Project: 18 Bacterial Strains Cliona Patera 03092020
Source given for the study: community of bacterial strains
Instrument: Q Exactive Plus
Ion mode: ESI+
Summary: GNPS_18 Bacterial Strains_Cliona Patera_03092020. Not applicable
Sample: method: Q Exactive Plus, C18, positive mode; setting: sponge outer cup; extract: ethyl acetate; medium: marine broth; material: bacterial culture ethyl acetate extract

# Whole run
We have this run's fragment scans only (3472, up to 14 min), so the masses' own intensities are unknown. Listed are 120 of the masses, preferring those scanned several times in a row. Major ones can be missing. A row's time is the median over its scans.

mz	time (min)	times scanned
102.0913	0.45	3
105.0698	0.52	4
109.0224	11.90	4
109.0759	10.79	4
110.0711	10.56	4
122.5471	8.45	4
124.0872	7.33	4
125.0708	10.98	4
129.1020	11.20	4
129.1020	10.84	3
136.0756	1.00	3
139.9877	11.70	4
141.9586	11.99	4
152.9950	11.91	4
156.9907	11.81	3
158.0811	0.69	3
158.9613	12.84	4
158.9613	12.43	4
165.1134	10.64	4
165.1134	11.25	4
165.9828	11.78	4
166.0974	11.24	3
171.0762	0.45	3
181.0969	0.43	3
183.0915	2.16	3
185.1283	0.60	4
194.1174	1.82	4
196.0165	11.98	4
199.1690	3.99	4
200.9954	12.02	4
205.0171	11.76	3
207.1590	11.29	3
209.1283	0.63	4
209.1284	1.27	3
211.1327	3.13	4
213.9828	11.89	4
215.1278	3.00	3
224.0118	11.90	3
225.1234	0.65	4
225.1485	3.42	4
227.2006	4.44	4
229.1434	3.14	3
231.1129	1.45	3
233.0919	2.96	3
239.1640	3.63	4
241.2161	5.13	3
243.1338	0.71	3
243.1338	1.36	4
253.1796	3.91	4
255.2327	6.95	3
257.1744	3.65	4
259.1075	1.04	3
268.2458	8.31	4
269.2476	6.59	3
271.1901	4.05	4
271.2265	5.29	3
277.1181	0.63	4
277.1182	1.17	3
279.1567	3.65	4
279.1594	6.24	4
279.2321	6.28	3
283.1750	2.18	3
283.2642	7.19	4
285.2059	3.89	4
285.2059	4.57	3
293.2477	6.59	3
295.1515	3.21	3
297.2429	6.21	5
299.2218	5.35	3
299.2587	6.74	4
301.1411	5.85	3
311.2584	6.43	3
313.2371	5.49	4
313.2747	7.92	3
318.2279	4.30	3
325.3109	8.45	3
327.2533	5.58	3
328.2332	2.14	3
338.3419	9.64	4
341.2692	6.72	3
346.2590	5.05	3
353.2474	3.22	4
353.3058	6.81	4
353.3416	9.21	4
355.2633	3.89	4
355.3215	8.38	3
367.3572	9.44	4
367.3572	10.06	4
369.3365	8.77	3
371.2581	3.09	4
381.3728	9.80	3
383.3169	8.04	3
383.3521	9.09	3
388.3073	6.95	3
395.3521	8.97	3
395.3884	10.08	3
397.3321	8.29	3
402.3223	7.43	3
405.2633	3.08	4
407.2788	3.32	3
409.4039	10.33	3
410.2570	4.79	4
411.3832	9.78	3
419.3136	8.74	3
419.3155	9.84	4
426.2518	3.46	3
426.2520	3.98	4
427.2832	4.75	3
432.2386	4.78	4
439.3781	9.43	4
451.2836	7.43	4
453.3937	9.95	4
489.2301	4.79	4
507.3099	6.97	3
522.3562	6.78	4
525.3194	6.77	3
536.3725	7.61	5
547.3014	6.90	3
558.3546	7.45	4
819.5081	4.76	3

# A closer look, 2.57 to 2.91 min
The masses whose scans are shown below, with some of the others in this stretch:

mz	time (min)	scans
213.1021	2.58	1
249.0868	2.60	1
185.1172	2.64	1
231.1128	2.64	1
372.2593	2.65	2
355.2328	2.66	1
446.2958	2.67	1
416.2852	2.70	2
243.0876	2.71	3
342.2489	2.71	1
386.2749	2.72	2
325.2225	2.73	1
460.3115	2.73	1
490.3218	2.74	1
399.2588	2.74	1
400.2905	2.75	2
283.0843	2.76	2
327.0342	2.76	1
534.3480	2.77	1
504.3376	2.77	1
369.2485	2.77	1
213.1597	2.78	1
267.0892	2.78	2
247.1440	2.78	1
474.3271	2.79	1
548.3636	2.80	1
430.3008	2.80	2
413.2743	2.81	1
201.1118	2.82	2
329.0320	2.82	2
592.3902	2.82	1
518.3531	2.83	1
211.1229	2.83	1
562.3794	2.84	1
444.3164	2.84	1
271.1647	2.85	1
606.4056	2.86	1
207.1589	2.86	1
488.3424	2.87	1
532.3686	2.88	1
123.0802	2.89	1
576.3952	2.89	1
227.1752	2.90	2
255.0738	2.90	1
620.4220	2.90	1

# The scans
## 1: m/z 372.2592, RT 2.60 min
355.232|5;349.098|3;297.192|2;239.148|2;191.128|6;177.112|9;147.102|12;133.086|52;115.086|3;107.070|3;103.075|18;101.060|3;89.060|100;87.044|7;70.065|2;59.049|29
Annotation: Ion C16H38NO8+, likely [M+NH4]+ of C16H34O8; structure open.
Possible structures for C16H34O8 [M+NH4]+ (probability):
  COCCOCCOCCOCCOCCOCCOCCOC: 0.08
  CC(O)COC(C)COCCOCCOCCOCCOCCO (in silico): 0.06
  OCCCOCCOCCOCCOCCOCCOCCCO: 0.04
  none of these: 0.82
Peak formulas, by exact mass:
  m/z 59.049 C3H7O+
  m/z 87.044 C4H7O2+
  m/z 89.060 C4H9O2+
  m/z 103.075 C5H11O2+
  m/z 133.086 C6H13O3+
  m/z 147.102 C7H15O3+
  m/z 177.112 C8H17O4+
  m/z 191.128 C9H19O4+
  m/z 355.232 C16H35O8+ (NH3 lost)

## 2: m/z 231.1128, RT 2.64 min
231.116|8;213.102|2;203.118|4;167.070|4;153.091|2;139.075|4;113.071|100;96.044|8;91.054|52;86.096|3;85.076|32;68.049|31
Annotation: Ion formula C13H15N2O2+; adduct and structure open.
Peak formulas, by exact mass:
  m/z 68.049 C4H6N+
  m/z 85.076 C4H9N2+
  m/z 91.054 C7H7+
  m/z 96.044 C5H6NO+
  m/z 113.071 C5H9N2O+
  m/z 203.118 C12H15N2O+ (CO lost)
  m/z 231.116 C13H15N2O2+ precursor

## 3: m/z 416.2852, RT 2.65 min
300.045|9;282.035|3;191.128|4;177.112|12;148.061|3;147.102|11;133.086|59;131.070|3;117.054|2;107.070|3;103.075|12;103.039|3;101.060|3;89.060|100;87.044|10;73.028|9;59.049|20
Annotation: Ion C18H42NO9+, likely [M+NH4]+ of C18H38O9; structure open.
Possible structures for C18H38O9 [M+NH4]+ (probability):
  CC(O)COC(C)COCCOCCOCCOCCOCCOCCO (in silico): 0.13
  COCCOCCOCCOCCOCCOCCOCCOCCCO: 0.05
  COCCOCCOCCOCCOCCOCCOCCOCCOC: 0.05
  CC(CO)OCC(C)OCCOCCOCCOCCOCCOCCO (in silico): 0.03
  none of these: 0.74
Peak formulas, by exact mass:
  m/z 59.049 C3H7O+
  m/z 73.028 C3H5O2+
  m/z 87.044 C4H7O2+
  m/z 89.060 C4H9O2+
  m/z 103.075 C5H11O2+
  m/z 133.086 C6H13O3+
  m/z 147.102 C7H15O3+
  m/z 177.112 C8H17O4+
  m/z 191.128 C9H19O4+

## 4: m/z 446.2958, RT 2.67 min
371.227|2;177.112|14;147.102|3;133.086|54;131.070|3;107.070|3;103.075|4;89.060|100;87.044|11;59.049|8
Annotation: Ion C19H44NO10+, likely [M+NH4]+ of C19H40O10; structure open.
Possible structures for C19H40O10 [M+NH4]+ (probability):
  CC(O)COCCOCCOCCOCCOCCOCCOCCOCCO: 0.27
  CC(CO)OCCOCCOCCOCCOCCOCCOCCOCCO (in silico): 0.09
  nonaethylene glycol monomethyl ether, COCCOCCOCCOCCOCCOCCOCCOCCOCCO: 0.07
  OCCCOCCOCCOCCOCCOCCOCCOCCOCCO (in silico): 0.04
  none of these: 0.53
Peak formulas, by exact mass:
  m/z 59.049 C3H7O+
  m/z 87.044 C4H7O2+
  m/z 89.060 C4H9O2+
  m/z 133.086 C6H13O3+
  m/z 177.112 C8H17O4+

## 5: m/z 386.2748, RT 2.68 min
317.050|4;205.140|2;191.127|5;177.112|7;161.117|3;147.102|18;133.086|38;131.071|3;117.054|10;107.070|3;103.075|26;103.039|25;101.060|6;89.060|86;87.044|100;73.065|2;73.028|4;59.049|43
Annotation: Ion C17H40NO8+, likely [M+NH4]+ of C17H36O8; structure open. Class: Organooxygen compounds.
Possible structures for C17H36O8 [M+NH4]+ (probability):
  CC(CO)OCC(C)OCC(C)OCCOCCOCCOCCO (in silico): 0.15
  CCCOCCOCCOCCOCCOCCOCCOCCO: 0.04
  none of these: 0.81
Peak formulas, by exact mass:
  m/z 59.049 C3H7O+
  m/z 87.044 C4H7O2+
  m/z 89.060 C4H9O2+
  m/z 101.060 C5H9O2+
  m/z 103.039 C4H7O3+
  m/z 103.075 C5H11O2+
  m/z 117.054 C5H9O3+
  m/z 133.086 C6H13O3+
  m/z 147.102 C7H15O3+
  m/z 177.112 C8H17O4+
  m/z 191.127 C9H19O4+

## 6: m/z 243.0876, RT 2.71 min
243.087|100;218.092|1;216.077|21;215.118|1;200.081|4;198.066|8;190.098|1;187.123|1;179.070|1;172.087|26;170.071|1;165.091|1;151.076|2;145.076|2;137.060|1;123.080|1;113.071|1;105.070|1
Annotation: lumichrome, C12H10N4O2, [M+H]+, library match (level 2). SMILES Cc1cc2nc3nc(O)nc(O)c3nc2cc1C.
Peak formulas, by exact mass:
  m/z 145.076 C9H9N2+ (C3H2N2O2 lost)
  m/z 170.071 C10H8N3+ (C2H3NO2 lost)
  m/z 172.087 C10H10N3+ (C2HNO2 lost)
  m/z 198.066 C11H8N3O+ (CH3NO lost)
  m/z 200.081 C11H10N3O+ (HNCO lost)
  m/z 216.077 C11H10N3O2+ (HCN lost)
  m/z 243.087 C12H11N4O2+ precursor

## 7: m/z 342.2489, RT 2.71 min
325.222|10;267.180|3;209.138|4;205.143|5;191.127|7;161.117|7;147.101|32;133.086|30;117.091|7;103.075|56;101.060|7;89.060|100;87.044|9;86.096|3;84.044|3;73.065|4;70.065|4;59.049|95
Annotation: Ion C15H36NO7+, likely [M+NH4]+ of C15H32O7; structure open.
Possible structures for C15H32O7 [M+NH4]+ (probability):
  CCOCCOCCOCCOCCOCCOCCOC: 0.11
  COCCOCCCOCCOCCOCCOCCOC (in silico): 0.08
  OCCCOCCCOCCCOCCOCCOCCO (in silico): 0.03
  none of these: 0.78
Peak formulas, by exact mass:
  m/z 59.049 C3H7O+
  m/z 87.044 C4H7O2+
  m/z 89.060 C4H9O2+
  m/z 101.060 C5H9O2+
  m/z 103.075 C5H11O2+
  m/z 117.091 C6H13O2+
  m/z 133.086 C6H13O3+
  m/z 147.101 C7H15O3+
  m/z 161.117 C8H17O3+
  m/z 209.138 C9H21O5+
  m/z 325.222 C15H33O7+ (NH3 lost)

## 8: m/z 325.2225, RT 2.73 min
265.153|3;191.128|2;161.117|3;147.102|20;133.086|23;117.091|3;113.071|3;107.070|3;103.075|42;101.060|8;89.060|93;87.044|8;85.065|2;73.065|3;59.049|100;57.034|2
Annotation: Comes out with scan 7, and together they fit one molecule, C15H32O7, as [M+NH4]+ there and [M+H]+ here. That would make the ion C15H33O7+.
Possible structures for C15H32O7 [M+H]+ (probability):
  OCCCOCCCOCCCOCCOCCOCCO (in silico): 0.06
  CCOCCOCCOCCOCCOCCOCCOC: 0.05
  COCCOCCCOCCOCCOCCOCCOC (in silico): 0.03
  none of these: 0.86
Peak formulas, by exact mass:
  m/z 59.049 C3H7O+
  m/z 87.044 C4H7O2+
  m/z 89.060 C4H9O2+
  m/z 101.060 C5H9O2+
  m/z 103.075 C5H11O2+
  m/z 133.086 C6H13O3+
  m/z 147.102 C7H15O3+

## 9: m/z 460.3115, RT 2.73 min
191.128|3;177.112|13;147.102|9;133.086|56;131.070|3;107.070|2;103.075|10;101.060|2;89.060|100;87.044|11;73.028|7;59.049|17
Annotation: Ion C20H46NO10+, likely [M+NH4]+ of C20H42O10; structure open.
Possible structures for C20H42O10 [M+NH4]+ (probability):
  CC(O)COC(C)COCCOCCOCCOCCOCCOCCOCCO (in silico): 0.09
  CC(CO)OCC(C)OCCOCCOCCOCCOCCOCCOCCO (in silico): 0.06
  none of these: 0.85
Peak formulas, by exact mass:
  m/z 59.049 C3H7O+
  m/z 73.028 C3H5O2+
  m/z 87.044 C4H7O2+
  m/z 89.060 C4H9O2+
  m/z 103.075 C5H11O2+
  m/z 133.086 C6H13O3+
  m/z 147.102 C7H15O3+
  m/z 177.112 C8H17O4+

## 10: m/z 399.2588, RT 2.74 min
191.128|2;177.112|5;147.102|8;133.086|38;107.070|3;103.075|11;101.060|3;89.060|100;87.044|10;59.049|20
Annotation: Elutes with scan 3, and together they fit one molecule, C18H38O9, as [M+NH4]+ there and [M+H]+ here. So this ion is probably C18H39O9+.
Peak formulas, by exact mass:
  m/z 59.049 C3H7O+
  m/z 87.044 C4H7O2+
  m/z 89.060 C4H9O2+
  m/z 103.075 C5H11O2+
  m/z 133.086 C6H13O3+
  m/z 147.102 C7H15O3+
  m/z 177.112 C8H17O4+

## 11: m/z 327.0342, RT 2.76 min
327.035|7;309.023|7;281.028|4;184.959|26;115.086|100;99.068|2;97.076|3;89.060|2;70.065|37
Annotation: Ion C13H16BrN2O3+, likely [M+H]+ of C13H15BrN2O3; structure open. Class: Carboxylic acids and derivatives.
Possible structures for C13H15BrN2O3 [M+H]+ (probability):
  O=C(Cc1ccc(Br)c(O)c1)NC1CCCNC1=O (in silico): 0.18
  O=C(Cc1ccc(O)c(Br)c1)NC1CCCNC1=O (in silico): 0.03
  none of these: 0.79
Peak formulas, by exact mass:
  m/z 70.065 C4H8N+
  m/z 115.086 C5H11N2O+
  m/z 184.959 C7H6BrO+
  m/z 309.023 C13H14BrN2O2+ (H2O lost)
  m/z 327.035 C13H16BrN2O3+ precursor

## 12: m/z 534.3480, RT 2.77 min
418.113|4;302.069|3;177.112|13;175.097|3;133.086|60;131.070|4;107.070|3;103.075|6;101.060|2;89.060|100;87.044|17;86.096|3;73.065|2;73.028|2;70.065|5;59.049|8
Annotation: Ion C23H52NO12+, likely [M+NH4]+ of C23H48O12; structure open.
Peak formulas, by exact mass:
  m/z 59.049 C3H7O+
  m/z 87.044 C4H7O2+
  m/z 89.060 C4H9O2+
  m/z 103.075 C5H11O2+
  m/z 131.070 C6H11O3+
  m/z 133.086 C6H13O3+
  m/z 177.112 C8H17O4+

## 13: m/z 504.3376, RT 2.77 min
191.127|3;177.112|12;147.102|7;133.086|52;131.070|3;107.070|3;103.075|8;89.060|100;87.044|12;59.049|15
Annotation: Ion C22H50NO11+, likely [M+NH4]+ of C22H46O11; structure open. Class: Organooxygen compounds.
Possible structures for C22H46O11 [M+NH4]+ (probability):
  CC(O)COC(C)COCCOCCOCCOCCOCCOCCOCCOCCO (in silico): 0.08
  COCCOCCOCCOCCOCCOCCOCCOCCOCCOCCOC: 0.08
  COCCOCCOCCOCCOCCOCCOCCOCCOCCOCCCO: 0.03
  none of these: 0.81
Peak formulas, by exact mass:
  m/z 59.049 C3H7O+
  m/z 87.044 C4H7O2+
  m/z 89.060 C4H9O2+
  m/z 103.075 C5H11O2+
  m/z 133.086 C6H13O3+
  m/z 147.102 C7H15O3+
  m/z 177.112 C8H17O4+

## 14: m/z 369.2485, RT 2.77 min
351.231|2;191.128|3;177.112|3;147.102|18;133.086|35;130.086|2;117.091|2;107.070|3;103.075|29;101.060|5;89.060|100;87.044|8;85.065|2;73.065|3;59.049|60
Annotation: Comes out with scan 5, and together they fit one molecule, C17H36O8, as [M+NH4]+ there and [M+H]+ here. The ion is then C17H37O8+.
Peak formulas, by exact mass:
  m/z 59.049 C3H7O+
  m/z 87.044 C4H7O2+
  m/z 89.060 C4H9O2+
  m/z 101.060 C5H9O2+
  m/z 103.075 C5H11O2+
  m/z 133.086 C6H13O3+
  m/z 147.102 C7H15O3+

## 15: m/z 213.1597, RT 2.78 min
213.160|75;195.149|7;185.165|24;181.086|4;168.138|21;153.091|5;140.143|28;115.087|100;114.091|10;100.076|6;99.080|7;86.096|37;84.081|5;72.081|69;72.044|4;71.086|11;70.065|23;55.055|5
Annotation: Ion formula C11H21N2O2+; adduct and structure open. Class: Carboxylic acids and derivatives.
Peak formulas, by exact mass:
  m/z 55.055 C4H7+
  m/z 70.065 C4H8N+
  m/z 71.086 C5H11+
  m/z 72.081 C4H10N+
  m/z 84.081 C5H10N+
  m/z 86.096 C5H12N+
  m/z 99.080 C6H11O+
  m/z 100.076 C5H10NO+
  m/z 114.091 C6H12NO+ (C5H9NO lost)
  m/z 115.087 C5H11N2O+ (C6H10O lost)
  m/z 140.143 C9H18N+ (C2H3NO2 lost)
  m/z 153.091 C9H13O2+ (C2H8N2 lost)
  m/z 168.138 C10H18NO+ (CH3NO lost)
  m/z 185.165 C10H21N2O+ (CO lost)
  m/z 195.149 C11H19N2O+ (H2O lost)
  m/z 213.160 C11H21N2O2+ precursor

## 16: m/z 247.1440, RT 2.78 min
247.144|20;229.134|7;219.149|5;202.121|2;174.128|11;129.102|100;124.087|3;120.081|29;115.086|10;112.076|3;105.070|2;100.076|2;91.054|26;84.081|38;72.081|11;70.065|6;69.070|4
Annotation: Ion formula C14H19N2O2+; adduct and structure open.
Peak formulas, by exact mass:
  m/z 70.065 C4H8N+
  m/z 72.081 C4H10N+
  m/z 84.081 C5H10N+
  m/z 91.054 C7H7+
  m/z 115.086 C5H11N2O+
  m/z 120.081 C8H10N+
  m/z 129.102 C6H13N2O+
  m/z 174.128 C12H16N+ (C2H3NO2 lost)
  m/z 219.149 C13H19N2O+ (CO lost)
  m/z 229.134 C14H17N2O+ (H2O lost)
  m/z 247.144 C14H19N2O2+ precursor

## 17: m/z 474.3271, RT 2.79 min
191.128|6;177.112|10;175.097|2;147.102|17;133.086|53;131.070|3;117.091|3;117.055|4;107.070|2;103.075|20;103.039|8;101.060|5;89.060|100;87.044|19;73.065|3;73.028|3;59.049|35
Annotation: Ion C21H48NO10+, likely [M+NH4]+ of C21H44O10; structure open.
Possible structures for C21H44O10 [M+NH4]+ (probability):
  CCOCCOCCOCCOCCOCCOCCOCCOCCOCCOC: 0.12
  none of these: 0.88
Peak formulas, by exact mass:
  m/z 59.049 C3H7O+
  m/z 87.044 C4H7O2+
  m/z 89.060 C4H9O2+
  m/z 101.060 C5H9O2+
  m/z 103.039 C4H7O3+
  m/z 103.075 C5H11O2+
  m/z 117.055 C5H9O3+
  m/z 133.086 C6H13O3+
  m/z 147.102 C7H15O3+
  m/z 177.112 C8H17O4+
  m/z 191.128 C9H19O4+

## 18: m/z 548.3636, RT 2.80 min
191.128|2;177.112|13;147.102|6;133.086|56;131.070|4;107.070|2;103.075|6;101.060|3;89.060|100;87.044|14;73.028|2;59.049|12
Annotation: Ion C24H54NO12+, likely [M+NH4]+ of C24H50O12; structure open.
Possible structures for C24H50O12 [M+NH4]+ (probability):
  CCOCCOCCOCCOCCOCCOCCOCCOCCOCCOCCOCCO (in silico): 0.13
  none of these: 0.87
Peak formulas, by exact mass:
  m/z 59.049 C3H7O+
  m/z 87.044 C4H7O2+
  m/z 89.060 C4H9O2+
  m/z 103.075 C5H11O2+
  m/z 133.086 C6H13O3+
  m/z 147.102 C7H15O3+
  m/z 177.112 C8H17O4+

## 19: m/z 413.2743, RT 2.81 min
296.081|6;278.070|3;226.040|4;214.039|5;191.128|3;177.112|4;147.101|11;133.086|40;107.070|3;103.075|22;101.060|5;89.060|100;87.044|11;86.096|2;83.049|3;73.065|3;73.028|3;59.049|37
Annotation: Ion C19H41O9+, likely [M+H]+ of C19H40O9; structure open.
Peak formulas, by exact mass:
  m/z 59.049 C3H7O+
  m/z 87.044 C4H7O2+
  m/z 89.060 C4H9O2+
  m/z 101.060 C5H9O2+
  m/z 103.075 C5H11O2+
  m/z 133.086 C6H13O3+
  m/z 147.101 C7H15O3+

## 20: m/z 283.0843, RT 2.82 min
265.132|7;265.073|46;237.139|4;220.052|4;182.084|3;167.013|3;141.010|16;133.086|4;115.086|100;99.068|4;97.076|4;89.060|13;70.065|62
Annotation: Ion C13H16ClN2O3+, likely [M+H]+ of C13H15ClN2O3; structure open.
Peak formulas, by exact mass:
  m/z 70.065 C4H8N+
  m/z 115.086 C5H11N2O+
  m/z 141.010 C7H6ClO+
  m/z 265.073 C13H14ClN2O2+ (H2O lost)

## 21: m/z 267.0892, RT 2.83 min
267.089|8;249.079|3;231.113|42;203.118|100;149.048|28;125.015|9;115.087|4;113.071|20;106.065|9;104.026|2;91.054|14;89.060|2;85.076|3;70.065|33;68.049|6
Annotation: Ion C13H16ClN2O2+, likely [M+H]+ of C13H15ClN2O2; structure open.
Peak formulas, by exact mass:
  m/z 68.049 C4H6N+
  m/z 70.065 C4H8N+
  m/z 91.054 C7H7+
  m/z 106.065 C7H8N+
  m/z 113.071 C5H9N2O+
  m/z 115.087 C5H11N2O+
  m/z 125.015 C7H6Cl+
  m/z 149.048 C5H10ClN2O+
  m/z 203.118 C12H15N2O+ (CHClO lost)
  m/z 231.113 C13H15N2O2+ (HCl lost)
  m/z 267.089 C13H16ClN2O2+ precursor

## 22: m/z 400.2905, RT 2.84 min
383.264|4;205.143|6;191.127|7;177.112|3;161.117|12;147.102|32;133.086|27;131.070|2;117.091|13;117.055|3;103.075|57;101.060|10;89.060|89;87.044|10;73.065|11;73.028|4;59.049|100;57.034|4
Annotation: Ion C18H42NO8+, likely [M+NH4]+ of C18H38O8; structure open.
Peak formulas, by exact mass:
  m/z 59.049 C3H7O+
  m/z 73.028 C3H5O2+
  m/z 73.065 C4H9O+
  m/z 87.044 C4H7O2+
  m/z 89.060 C4H9O2+
  m/z 101.060 C5H9O2+
  m/z 103.075 C5H11O2+
  m/z 117.091 C6H13O2+
  m/z 133.086 C6H13O3+
  m/z 147.102 C7H15O3+
  m/z 161.117 C8H17O3+
  m/z 191.127 C9H19O4+
  m/z 205.143 C10H21O4+
  m/z 383.264 C18H39O8+ (NH3 lost)

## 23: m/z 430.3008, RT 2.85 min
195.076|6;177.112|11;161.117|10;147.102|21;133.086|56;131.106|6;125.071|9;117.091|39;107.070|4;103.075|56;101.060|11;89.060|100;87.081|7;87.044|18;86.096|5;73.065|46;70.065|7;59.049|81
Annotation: Comes out with scan 19, and the two masses fit one molecule, C19H40O9, as [M+H]+ there and [M+NH4]+ here. The ion is then C19H44NO9+.
Peak formulas, by exact mass:
  m/z 59.049 C3H7O+
  m/z 73.065 C4H9O+
  m/z 87.044 C4H7O2+
  m/z 87.081 C5H11O+
  m/z 89.060 C4H9O2+
  m/z 101.060 C5H9O2+
  m/z 103.075 C5H11O2+
  m/z 117.091 C6H13O2+
  m/z 131.106 C7H15O2+
  m/z 133.086 C6H13O3+
  m/z 147.102 C7H15O3+
  m/z 161.117 C8H17O3+
  m/z 177.112 C8H17O4+

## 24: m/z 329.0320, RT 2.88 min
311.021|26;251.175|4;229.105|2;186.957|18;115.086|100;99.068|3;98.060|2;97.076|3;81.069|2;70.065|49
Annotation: Losses from the precursor: H2O to 311.021. Fragments with one fitting formula: 115.086 C5H11N2O+, 70.065 C4H8N+. Commonly read as 70.065 (proline immonium), though other structures fit. Tentative formulas, best first: C11H11Cl2N6O2+, score 0.24. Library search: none.

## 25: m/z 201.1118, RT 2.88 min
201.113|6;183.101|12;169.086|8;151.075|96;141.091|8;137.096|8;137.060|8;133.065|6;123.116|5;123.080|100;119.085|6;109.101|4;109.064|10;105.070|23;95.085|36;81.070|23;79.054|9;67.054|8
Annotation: Ion C10H17O4+, likely [M+H]+ of C10H16O4; structure open.
Peak formulas, by exact mass:
  m/z 67.054 C5H7+
  m/z 79.054 C6H7+
  m/z 81.070 C6H9+
  m/z 95.085 C7H11+
  m/z 105.070 C8H9+
  m/z 109.064 C7H9O+ (C3H8O3 lost)
  m/z 109.101 C8H13+ (C2H4O4 lost)
  m/z 119.085 C9H11+
  m/z 123.080 C8H11O+ (C2H6O3 lost)
  m/z 123.116 C9H15+ (CH2O4 lost)
  m/z 133.065 C9H9O+
  m/z 137.060 C8H9O2+
  m/z 137.096 C9H13O+ (CH2O2 + H2O lost)
  m/z 141.091 C8H13O2+ (C2H4O2 lost)
  m/z 151.075 C9H11O2+
  m/z 169.086 C9H13O3+ (CH4O lost)
  m/z 183.101 C10H15O3+ (H2O lost)
  m/z 201.113 C10H17O4+ precursor

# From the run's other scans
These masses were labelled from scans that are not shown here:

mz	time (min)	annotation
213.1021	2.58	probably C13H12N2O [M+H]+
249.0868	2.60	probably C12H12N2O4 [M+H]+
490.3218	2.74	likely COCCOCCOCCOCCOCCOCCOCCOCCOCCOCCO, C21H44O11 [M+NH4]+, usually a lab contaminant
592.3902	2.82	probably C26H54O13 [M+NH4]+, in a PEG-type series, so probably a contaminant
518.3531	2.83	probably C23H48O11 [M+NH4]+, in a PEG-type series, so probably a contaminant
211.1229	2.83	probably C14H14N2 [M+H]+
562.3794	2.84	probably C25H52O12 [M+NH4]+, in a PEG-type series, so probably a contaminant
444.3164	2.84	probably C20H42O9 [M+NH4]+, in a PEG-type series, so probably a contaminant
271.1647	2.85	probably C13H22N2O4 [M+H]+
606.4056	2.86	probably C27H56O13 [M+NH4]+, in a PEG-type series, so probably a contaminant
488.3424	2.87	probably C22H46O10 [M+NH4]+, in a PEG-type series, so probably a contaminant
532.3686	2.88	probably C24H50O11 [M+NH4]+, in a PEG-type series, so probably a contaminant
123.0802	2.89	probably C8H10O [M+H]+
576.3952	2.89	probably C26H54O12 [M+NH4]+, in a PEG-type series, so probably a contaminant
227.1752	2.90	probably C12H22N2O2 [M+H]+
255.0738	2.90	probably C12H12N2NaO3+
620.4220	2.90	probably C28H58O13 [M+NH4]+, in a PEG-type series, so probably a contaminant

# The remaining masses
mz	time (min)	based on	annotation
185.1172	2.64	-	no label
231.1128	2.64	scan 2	C13H15N2O2+
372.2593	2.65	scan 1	probably C16H34O8 [M+NH4]+, in a PEG-type series, so probably a contaminant
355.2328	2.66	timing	probably [M+H]+ of the molecule that gives 372.2593 (C16H34O8), in a PEG-type series, so probably a contaminant
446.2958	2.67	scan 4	probably C19H40O10 [M+NH4]+
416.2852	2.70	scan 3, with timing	probably [M+NH4]+ of the molecule that gives 399.2588 (C18H38O9)
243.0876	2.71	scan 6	putatively lumichrome, C12H10N4O2 [M+H]+
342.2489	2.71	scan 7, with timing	probably [M+NH4]+ of the molecule that gives 325.2225 (C15H32O7)
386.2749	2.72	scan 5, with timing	probably [M+NH4]+ of the molecule that gives 369.2485 (C17H36O8)
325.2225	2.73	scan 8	probably C15H32O7 [M+H]+
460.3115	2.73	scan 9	probably C20H42O10 [M+NH4]+, in a PEG-type series, so probably a contaminant
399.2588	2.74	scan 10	probably C18H38O9 [M+H]+
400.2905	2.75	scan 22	probably C18H38O8 [M+NH4]+, in a PEG-type series, so probably a contaminant
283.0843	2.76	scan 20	probably C13H15ClN2O3 [M+H]+
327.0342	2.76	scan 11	probably C13H15BrN2O3 [M+H]+
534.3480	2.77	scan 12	probably C23H48O12 [M+NH4]+
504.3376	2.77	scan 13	probably C22H46O11 [M+NH4]+, in a PEG-type series, so probably a contaminant
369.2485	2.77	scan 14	probably C17H36O8 [M+H]+
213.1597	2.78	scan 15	C11H21N2O2+
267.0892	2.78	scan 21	probably C13H15ClN2O2 [M+H]+
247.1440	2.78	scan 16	C14H19N2O2+
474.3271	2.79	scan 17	probably C21H44O10 [M+NH4]+, in a PEG-type series, so probably a contaminant
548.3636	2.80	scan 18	probably C24H50O12 [M+NH4]+, in a PEG-type series, so probably a contaminant
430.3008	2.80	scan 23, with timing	probably [M+NH4]+ of the molecule that gives 413.2743 (C19H40O9)
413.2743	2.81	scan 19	probably C19H40O9 [M+H]+
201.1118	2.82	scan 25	probably C10H16O4 [M+H]+
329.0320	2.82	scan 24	no label
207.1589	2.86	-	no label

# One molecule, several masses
- At 2.65 min, 2 masses probably come from one molecule, C16H34O8, in a PEG-type series, so probably a contaminant: 372.2593 [M+NH4]+ and 355.2328 [M+H]+.
- At 2.73 min, 2 masses probably come from one molecule, C15H32O7: 325.2225 [M+H]+ and 342.2489 [M+NH4]+.
- At 2.74 min, 2 masses probably come from one molecule, C18H38O9: 399.2588 [M+H]+ and 416.2852 [M+NH4]+.
- At 2.77 min, 2 masses probably come from one molecule, C17H36O8: 369.2485 [M+H]+ and 386.2749 [M+NH4]+.
- At 2.81 min, 2 masses probably come from one molecule, C19H40O9: 413.2743 [M+H]+ and 430.3008 [M+NH4]+.